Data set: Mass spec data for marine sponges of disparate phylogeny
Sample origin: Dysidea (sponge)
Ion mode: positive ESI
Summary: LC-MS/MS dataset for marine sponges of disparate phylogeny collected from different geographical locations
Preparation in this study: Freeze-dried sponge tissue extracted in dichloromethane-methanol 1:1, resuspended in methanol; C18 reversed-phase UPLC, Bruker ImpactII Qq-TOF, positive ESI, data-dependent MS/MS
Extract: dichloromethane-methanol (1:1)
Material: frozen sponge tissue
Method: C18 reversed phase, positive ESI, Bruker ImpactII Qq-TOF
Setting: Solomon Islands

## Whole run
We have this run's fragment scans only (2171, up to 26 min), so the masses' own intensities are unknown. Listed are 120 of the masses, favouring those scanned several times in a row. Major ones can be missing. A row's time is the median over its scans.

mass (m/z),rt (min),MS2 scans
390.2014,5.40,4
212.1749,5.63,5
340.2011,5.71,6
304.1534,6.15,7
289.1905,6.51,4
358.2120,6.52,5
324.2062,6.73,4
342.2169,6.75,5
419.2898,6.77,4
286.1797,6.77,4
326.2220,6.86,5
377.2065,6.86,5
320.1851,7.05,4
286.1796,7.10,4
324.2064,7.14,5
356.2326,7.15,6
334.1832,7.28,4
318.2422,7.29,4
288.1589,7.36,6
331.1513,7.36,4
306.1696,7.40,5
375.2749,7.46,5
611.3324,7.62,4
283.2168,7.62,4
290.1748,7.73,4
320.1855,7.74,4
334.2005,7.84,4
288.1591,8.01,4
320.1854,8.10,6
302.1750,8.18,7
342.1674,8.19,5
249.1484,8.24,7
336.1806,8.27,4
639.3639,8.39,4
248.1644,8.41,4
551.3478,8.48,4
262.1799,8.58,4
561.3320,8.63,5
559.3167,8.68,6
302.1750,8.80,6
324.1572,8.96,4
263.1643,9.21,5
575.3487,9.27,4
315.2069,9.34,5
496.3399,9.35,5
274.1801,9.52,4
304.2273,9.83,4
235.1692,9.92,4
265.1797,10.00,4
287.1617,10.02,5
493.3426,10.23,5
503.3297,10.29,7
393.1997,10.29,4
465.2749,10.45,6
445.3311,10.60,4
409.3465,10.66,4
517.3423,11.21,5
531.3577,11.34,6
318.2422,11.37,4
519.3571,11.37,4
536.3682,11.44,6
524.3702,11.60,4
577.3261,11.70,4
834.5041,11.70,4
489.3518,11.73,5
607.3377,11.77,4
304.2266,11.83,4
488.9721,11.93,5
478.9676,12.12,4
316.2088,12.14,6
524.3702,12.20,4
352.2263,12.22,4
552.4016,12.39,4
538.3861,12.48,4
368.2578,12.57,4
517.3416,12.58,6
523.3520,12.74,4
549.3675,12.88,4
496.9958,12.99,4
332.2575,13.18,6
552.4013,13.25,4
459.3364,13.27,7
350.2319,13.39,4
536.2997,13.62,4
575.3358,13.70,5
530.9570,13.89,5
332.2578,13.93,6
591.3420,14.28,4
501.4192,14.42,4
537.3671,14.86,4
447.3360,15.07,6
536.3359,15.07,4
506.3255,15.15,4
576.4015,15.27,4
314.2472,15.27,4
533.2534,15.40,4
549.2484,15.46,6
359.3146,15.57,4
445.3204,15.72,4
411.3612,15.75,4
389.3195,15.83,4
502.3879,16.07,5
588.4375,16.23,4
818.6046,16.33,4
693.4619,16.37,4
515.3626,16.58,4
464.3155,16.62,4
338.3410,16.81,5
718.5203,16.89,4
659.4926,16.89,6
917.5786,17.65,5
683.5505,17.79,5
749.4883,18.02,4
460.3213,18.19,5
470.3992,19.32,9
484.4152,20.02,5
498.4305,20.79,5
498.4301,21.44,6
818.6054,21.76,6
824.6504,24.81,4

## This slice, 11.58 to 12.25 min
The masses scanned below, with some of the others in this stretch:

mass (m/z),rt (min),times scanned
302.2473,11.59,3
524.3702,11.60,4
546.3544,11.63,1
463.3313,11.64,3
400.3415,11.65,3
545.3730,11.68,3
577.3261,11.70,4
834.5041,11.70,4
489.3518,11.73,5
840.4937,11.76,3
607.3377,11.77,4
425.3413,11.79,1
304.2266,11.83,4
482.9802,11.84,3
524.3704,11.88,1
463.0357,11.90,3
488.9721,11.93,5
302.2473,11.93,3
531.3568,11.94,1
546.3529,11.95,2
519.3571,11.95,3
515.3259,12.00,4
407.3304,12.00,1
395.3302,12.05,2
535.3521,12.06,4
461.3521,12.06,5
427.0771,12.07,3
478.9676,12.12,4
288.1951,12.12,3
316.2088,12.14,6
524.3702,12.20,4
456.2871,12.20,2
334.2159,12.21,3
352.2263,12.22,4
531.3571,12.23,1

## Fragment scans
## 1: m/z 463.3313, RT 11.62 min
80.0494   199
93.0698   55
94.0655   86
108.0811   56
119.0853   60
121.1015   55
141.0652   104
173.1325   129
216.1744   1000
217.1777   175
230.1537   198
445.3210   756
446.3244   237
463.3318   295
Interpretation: The ion is C30H43N2O2+. Estimated probability 1.00.
Annotated peaks: m/z 463.3318 C30H43N2O2+ precursor; m/z 445.3210 C30H41N2O+; m/z 230.1537 C15H20NO+; m/z 216.1744 C15H22N+; m/z 173.1325 C13H17+; m/z 141.0652 C6H9N2O2+; m/z 119.0853 C9H11+; m/z 108.0811 C7H10N+; m/z 94.0655 C6H8N+; m/z 93.0698 C7H9+; m/z 80.0494 C5H6N+

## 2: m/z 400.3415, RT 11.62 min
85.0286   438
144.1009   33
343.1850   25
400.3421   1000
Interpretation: The ion is C23H46NO4+. Estimated probability 0.99.
Annotated peaks: m/z 400.3421 C23H46NO4+ precursor; m/z 144.1009 C7H14NO2+; m/z 85.0286 C4H5O2+

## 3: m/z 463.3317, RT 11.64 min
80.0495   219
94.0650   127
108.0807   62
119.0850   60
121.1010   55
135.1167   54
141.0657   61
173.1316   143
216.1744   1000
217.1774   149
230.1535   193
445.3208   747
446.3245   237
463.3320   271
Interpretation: C30H43N2O2+; most likely C30H42N2O2 as [M+H]+. No structure assigned. Estimated probability 0.76.
Annotated peaks: m/z 463.3320 C30H43N2O2+ precursor; m/z 445.3208 C30H41N2O+; m/z 230.1535 C15H20NO+; m/z 216.1744 C15H22N+; m/z 173.1316 C13H17+; m/z 141.0657 C6H9N2O2+; m/z 119.0850 C9H11+; m/z 108.0807 C7H10N+; m/z 94.0650 C6H8N+; m/z 80.0495 C5H6N+
Possible structures for C30H42N2O2 [M+H]+ (probability): 10% O=Cc1ccc(C(C2CCCC2)C2CC(C3CCC4CCC5(CCCC5)C4N3)C3(O)CN23)cc1; 90% not listed

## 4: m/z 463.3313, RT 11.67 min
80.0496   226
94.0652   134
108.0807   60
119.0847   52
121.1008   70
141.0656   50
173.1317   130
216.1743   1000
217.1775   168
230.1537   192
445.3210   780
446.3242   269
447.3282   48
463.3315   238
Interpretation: The ion is C30H43N2O2+. Estimated probability 1.00.
Annotated peaks: m/z 463.3315 C30H43N2O2+ precursor; m/z 445.3210 C30H41N2O+; m/z 230.1537 C15H20NO+; m/z 216.1743 C15H22N+; m/z 173.1317 C13H17+; m/z 141.0656 C6H9N2O2+; m/z 119.0847 C9H11+; m/z 108.0807 C7H10N+; m/z 94.0652 C6H8N+; m/z 80.0496 C5H6N+

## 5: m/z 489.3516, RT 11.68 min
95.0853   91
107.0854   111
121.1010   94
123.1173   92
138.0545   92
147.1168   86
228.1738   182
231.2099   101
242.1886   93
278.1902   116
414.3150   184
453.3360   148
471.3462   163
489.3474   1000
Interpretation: Fragments with one fitting formula: 147.1168 C11H15+, 123.1173 C9H15+, 107.0854 C8H11+, 95.0853 C7H11+. No confident formula. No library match.

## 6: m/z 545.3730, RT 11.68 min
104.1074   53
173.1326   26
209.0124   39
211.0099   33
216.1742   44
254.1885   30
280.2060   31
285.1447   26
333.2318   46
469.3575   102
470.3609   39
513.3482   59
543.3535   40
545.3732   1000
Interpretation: Mass differences fit CH4O to 513.3482. Fragments with one fitting formula: 173.1326 C13H17+, 104.1074 C5H14NO+. Possible markers: 104.1074 (choline). No confident formula. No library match.

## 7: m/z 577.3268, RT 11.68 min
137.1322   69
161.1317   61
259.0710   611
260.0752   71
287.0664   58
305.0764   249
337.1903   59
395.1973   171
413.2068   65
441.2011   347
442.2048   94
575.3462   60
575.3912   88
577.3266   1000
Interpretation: Fragments with one fitting formula: 137.1322 C10H17+. No confident formula. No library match.

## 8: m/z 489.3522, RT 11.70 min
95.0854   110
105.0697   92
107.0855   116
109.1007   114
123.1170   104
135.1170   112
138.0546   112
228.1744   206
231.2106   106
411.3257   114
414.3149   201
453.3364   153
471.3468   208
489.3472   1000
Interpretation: Fragments with one fitting formula: 123.1170 C9H15+, 109.1007 C8H13+, 107.0855 C8H11+, 105.0697 C8H9+, 95.0854 C7H11+. No confident formula. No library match.

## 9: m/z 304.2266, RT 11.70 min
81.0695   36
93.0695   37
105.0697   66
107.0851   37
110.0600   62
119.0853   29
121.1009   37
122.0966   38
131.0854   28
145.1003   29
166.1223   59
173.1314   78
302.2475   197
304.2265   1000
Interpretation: The ion is C19H30NO2+. Estimated probability 0.99.
Annotated peaks: m/z 304.2265 C19H30NO2+ precursor; m/z 166.1223 C10H16NO+; m/z 145.1003 C11H13+; m/z 131.0854 C10H11+; m/z 122.0966 C8H12N+; m/z 119.0853 C9H11+; m/z 110.0600 C6H8NO+; m/z 107.0851 C8H11+; m/z 105.0697 C8H9+; m/z 93.0695 C7H9+; m/z 81.0695 C6H9+

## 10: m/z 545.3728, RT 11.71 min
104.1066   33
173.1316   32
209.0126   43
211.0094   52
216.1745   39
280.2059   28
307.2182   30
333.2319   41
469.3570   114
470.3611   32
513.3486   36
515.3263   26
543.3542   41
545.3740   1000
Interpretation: Mass differences fit CH4O to 513.3486. Fragments with one fitting formula: 104.1066 C5H14NO+. Possible markers: 104.1066 (choline). No confident formula. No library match.

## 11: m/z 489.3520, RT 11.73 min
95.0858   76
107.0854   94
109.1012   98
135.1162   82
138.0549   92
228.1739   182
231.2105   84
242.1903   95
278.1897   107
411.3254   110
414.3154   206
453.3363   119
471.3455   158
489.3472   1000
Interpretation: Fragments with one fitting formula: 138.0549 C7H8NO2+, 109.1012 C8H13+, 107.0854 C8H11+, 95.0858 C7H11+. No confident formula. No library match.

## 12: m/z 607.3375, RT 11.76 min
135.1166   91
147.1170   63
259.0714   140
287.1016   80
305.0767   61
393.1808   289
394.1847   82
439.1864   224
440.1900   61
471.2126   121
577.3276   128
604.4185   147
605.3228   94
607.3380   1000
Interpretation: Mass differences fit CH2O to 577.3276. Fragments with one fitting formula: 147.1170 C11H15+. No confident formula. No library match.

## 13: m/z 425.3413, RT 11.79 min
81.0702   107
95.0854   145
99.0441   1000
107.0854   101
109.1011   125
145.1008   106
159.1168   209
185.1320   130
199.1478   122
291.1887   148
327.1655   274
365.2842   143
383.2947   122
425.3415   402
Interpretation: The ion is C29H45O2+. Estimated probability 0.99.
Annotated peaks: m/z 425.3415 C29H45O2+ precursor; m/z 383.2947 C26H39O2+; m/z 365.2842 C26H37O+; m/z 199.1478 C15H19+; m/z 185.1320 C14H17+; m/z 159.1168 C12H15+; m/z 145.1008 C11H13+; m/z 109.1011 C8H13+; m/z 107.0854 C8H11+; m/z 99.0441 C5H7O2+; m/z 95.0854 C7H11+; m/z 81.0702 C6H9+

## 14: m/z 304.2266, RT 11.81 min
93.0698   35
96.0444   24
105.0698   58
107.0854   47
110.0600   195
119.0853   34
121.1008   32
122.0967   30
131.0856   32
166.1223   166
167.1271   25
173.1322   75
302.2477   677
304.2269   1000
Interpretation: The ion is C19H30NO2+.

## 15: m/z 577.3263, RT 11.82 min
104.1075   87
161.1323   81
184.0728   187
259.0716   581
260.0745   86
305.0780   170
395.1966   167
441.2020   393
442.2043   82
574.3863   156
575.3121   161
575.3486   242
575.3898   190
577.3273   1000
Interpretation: Fragments with one fitting formula: 161.1323 C12H17+, 104.1075 C5H14NO+. No confident formula. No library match.

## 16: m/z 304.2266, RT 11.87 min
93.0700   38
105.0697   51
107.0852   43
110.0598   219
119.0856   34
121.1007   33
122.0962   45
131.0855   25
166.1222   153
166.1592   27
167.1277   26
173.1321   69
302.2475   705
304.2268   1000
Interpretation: The ion is C19H30NO2+.

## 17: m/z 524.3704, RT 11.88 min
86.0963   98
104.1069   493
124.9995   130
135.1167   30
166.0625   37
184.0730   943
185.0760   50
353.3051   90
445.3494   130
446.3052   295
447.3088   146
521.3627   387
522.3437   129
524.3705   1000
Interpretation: Lipid: LPC 18:0 (C26H54NO7P, [M+H]+). The spectrum gives chain length, not branching or attachment site.
Annotated peaks: m/z 524.3705 C26H55NO7P+ precursor; m/z 353.3051 C22H41O3+; m/z 184.0730 C5H15NO4P+; m/z 124.9995 C2H6O4P+; m/z 104.1069 C5H14NO+; m/z 86.0963 C5H12N+

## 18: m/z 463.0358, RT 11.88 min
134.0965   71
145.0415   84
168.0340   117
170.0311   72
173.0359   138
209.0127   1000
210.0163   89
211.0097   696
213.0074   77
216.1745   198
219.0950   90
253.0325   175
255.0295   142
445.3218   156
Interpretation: Fragments with one fitting formula: 134.0965 C9H12N+. No confident formula. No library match.

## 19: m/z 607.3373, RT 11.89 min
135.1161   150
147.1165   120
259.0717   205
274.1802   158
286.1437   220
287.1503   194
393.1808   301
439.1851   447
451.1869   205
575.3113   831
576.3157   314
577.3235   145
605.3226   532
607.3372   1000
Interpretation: Mass differences fit CH4O to 575.3113. Fragments with one fitting formula: 147.1165 C11H15+. No confident formula. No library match.

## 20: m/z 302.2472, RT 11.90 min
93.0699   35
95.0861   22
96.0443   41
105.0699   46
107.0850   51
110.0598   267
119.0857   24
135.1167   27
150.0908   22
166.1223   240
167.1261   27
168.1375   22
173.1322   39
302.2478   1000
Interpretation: C20H32NO+; most likely C20H31NO as [M+H]+. No structure assigned. Estimated probability 0.95.
Annotated peaks: m/z 302.2478 C20H32NO+ precursor; m/z 173.1322 C13H17+; m/z 168.1375 C10H18NO+; m/z 166.1223 C10H16NO+; m/z 150.0908 C9H12NO+; m/z 119.0857 C9H11+; m/z 110.0598 C6H8NO+; m/z 107.0850 C8H11+; m/z 105.0699 C8H9+; m/z 96.0443 C5H6NO+; m/z 95.0861 C7H11+; m/z 93.0699 C7H9+

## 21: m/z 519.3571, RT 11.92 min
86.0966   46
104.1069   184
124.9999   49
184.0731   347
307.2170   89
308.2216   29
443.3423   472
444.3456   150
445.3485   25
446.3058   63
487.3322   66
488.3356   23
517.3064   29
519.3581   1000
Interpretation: Mass differences fit CH4O to 487.3322. Fragments with one fitting formula: 104.1069 C5H14NO+, 86.0966 C5H12N+. Possible markers: 104.1069 (choline). No confident formula. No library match.

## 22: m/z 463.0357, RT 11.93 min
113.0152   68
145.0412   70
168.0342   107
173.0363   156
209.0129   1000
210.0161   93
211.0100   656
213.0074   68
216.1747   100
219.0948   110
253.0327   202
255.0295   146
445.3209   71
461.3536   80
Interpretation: No confident formula. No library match.

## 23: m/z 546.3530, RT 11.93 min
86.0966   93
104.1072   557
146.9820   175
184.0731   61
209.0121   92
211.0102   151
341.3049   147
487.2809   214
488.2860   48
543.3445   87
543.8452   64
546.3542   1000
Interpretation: Appears at about the same time as scan 17, and together they fit one molecule, C26H54NO7P, as [M+H]+ there and [M+Na]+ here. The ion is then C26H54NNaO7P+.
Annotated peaks: m/z 546.3542 C26H54NNaO7P+ precursor; m/z 487.2809 C23H45NaO7P+; m/z 341.3049 C21H41O3+; m/z 146.9820 C2H5NaO4P+; m/z 104.1072 C5H14NO+; m/z 86.0966 C5H12N+

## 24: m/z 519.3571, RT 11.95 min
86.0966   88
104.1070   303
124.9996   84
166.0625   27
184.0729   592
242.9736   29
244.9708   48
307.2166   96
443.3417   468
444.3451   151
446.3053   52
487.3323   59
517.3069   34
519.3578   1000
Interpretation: Fragments with one fitting formula: 104.1070 C5H14NO+, 86.0966 C5H12N+. Possible markers: 104.1070 (choline). No confident formula. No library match.

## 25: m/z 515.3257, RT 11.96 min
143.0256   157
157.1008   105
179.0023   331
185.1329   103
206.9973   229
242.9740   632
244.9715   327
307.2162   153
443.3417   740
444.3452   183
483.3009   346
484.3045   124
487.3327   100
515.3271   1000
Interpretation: Mass differences fit CO to 487.3327, CH4O to 483.3009. Fragments with one fitting formula: 157.1008 C12H13+. No confident formula. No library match.

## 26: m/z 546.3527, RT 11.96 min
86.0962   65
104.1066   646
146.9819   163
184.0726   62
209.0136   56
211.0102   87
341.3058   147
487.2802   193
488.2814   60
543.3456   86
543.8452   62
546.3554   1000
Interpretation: Comes out with scan 17, and the two masses fit one molecule, C26H54NO7P, as [M+H]+ there and [M+Na]+ here. That would make the ion C26H54NNaO7P+.
Annotated peaks: m/z 546.3554 C26H54NNaO7P+ precursor; m/z 487.2802 C23H45NaO7P+; m/z 341.3058 C21H41O3+; m/z 146.9819 C2H5NaO4P+; m/z 104.1066 C5H14NO+; m/z 86.0962 C5H12N+

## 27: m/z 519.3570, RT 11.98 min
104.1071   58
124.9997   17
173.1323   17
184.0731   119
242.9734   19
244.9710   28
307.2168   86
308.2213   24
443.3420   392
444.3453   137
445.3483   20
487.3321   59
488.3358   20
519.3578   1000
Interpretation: Mass differences fit CH4O to 487.3321. Fragments with one fitting formula: 104.1071 C5H14NO+. No confident formula. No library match.

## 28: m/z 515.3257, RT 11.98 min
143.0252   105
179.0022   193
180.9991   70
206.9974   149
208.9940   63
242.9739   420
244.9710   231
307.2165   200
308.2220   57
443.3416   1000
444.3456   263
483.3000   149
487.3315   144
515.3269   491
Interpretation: Mass differences fit CO to 487.3315, CH4O to 483.3000. No confident formula. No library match.

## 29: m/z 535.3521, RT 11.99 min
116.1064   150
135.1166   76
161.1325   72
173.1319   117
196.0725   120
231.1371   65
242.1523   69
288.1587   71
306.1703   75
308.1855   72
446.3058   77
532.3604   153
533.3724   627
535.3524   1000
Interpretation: Fragments with one fitting formula: 173.1319 C13H17+, 161.1325 C12H17+. No confident formula. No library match.

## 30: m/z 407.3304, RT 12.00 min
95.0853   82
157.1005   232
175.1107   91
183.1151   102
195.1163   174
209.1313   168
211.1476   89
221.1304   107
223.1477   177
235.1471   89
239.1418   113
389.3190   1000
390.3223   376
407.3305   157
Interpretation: Ion formula probably C29H43O+. Estimated probability 0.78.
Annotated peaks: m/z 407.3305 C29H43O+ precursor; m/z 389.3190 C29H41+; m/z 235.1471 C18H19+; m/z 223.1477 C17H19+; m/z 211.1476 C16H19+; m/z 195.1163 C15H15+; m/z 175.1107 C12H15O+; m/z 157.1005 C12H13+; m/z 95.0853 C7H11+

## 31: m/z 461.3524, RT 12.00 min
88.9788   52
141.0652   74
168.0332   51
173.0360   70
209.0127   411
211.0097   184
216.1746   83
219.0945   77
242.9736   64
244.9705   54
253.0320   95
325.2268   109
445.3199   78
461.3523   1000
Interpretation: Fragments with one fitting formula: 141.0652 C6H9N2O2+. No confident formula. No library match.

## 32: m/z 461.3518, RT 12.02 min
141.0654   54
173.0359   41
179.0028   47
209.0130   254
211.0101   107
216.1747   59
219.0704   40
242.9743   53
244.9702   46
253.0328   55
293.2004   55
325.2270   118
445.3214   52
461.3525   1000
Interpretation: Fragments with one fitting formula: 141.0654 C6H9N2O2+. No confident formula. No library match.

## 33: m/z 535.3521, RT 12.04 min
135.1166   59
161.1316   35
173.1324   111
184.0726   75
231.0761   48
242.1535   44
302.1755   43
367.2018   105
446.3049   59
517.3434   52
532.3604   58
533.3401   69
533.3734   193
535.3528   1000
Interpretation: Mass differences fit H2O to 517.3434. Fragments with one fitting formula: 173.1324 C13H17+. No confident formula. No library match.

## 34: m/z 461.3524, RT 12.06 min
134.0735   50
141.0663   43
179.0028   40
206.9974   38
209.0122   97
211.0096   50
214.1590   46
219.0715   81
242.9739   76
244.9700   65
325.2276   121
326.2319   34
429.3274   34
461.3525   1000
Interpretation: Mass differences fit CH4O to 429.3274. Fragments with one fitting formula: 141.0663 C6H9N2O2+. No confident formula. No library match.

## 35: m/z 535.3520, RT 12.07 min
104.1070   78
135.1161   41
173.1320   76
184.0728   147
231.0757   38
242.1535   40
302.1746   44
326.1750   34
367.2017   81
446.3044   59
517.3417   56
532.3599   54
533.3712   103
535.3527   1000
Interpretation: Mass differences fit H2O to 517.3417. Fragments with one fitting formula: 173.1320 C13H17+, 104.1070 C5H14NO+. Possible markers: 104.1070 (choline). No confident formula. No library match.

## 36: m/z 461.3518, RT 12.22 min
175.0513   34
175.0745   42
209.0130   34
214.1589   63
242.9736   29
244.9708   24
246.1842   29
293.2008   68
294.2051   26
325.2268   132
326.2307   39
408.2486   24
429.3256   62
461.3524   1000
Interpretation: Mass differences fit CH4O to 429.3256. Tentative formulas, best first: C31H45N2O+ 0.77. The first would be C31H44N2O as [M+H]+. Assuming C31H45N2O+: peaks explained: 429.3256 C30H41N2+, 325.2268 C21H29N2O+, 293.2008 C20H25N2+, 246.1842 C16H24NO+, 214.1589 C15H20N+. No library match.

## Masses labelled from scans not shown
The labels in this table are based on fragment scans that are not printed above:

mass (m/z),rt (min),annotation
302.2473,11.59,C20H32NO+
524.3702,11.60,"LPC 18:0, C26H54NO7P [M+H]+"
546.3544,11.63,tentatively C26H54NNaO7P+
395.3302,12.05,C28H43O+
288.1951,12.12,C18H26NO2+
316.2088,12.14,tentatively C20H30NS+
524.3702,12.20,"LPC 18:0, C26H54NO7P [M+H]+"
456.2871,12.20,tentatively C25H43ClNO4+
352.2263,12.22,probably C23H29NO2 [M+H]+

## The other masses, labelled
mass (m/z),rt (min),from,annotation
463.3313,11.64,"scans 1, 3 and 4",probably C30H42N2O2 [M+H]+
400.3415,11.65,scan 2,C23H46NO4+
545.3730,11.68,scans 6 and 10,unknown
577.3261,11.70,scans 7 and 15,unknown
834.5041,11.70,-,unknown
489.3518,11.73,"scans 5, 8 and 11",unknown
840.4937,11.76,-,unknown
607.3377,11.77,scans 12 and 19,unknown
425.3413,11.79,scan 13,C29H45O2+
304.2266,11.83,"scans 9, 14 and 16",C19H30NO2+
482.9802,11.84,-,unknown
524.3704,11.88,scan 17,"LPC 18:0, C26H54NO7P [M+H]+"
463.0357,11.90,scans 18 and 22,unknown
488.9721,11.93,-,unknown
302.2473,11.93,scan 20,probably C20H31NO [M+H]+
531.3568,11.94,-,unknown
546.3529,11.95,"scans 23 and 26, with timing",probably [M+Na]+ of the molecule that gives 524.3704 (LPC 18:0)
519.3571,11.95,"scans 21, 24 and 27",unknown
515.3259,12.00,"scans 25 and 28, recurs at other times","unknown (perhaps background, or a peak's tail)"
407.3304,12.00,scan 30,tentatively C29H43O+
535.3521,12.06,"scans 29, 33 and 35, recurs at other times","unknown (perhaps background, or a peak's tail)"
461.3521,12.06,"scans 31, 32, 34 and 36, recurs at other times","unknown (perhaps background, or a peak's tail)"
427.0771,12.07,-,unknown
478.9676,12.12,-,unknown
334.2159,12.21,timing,probably [M+H-H2O]+ of the molecule that gives 352.2263 (C23H29NO2)
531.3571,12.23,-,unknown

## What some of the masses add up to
- At 11.88 min, 2 masses probably come from one molecule, LPC 18:0 (C26H54NO7P): 524.3704 [M+H]+ and 546.3529 [M+Na]+.
- At 12.22 min, 2 masses probably come from one molecule, C23H29NO2: 352.2263 [M+H]+ and 334.2159 [M+H-H2O]+.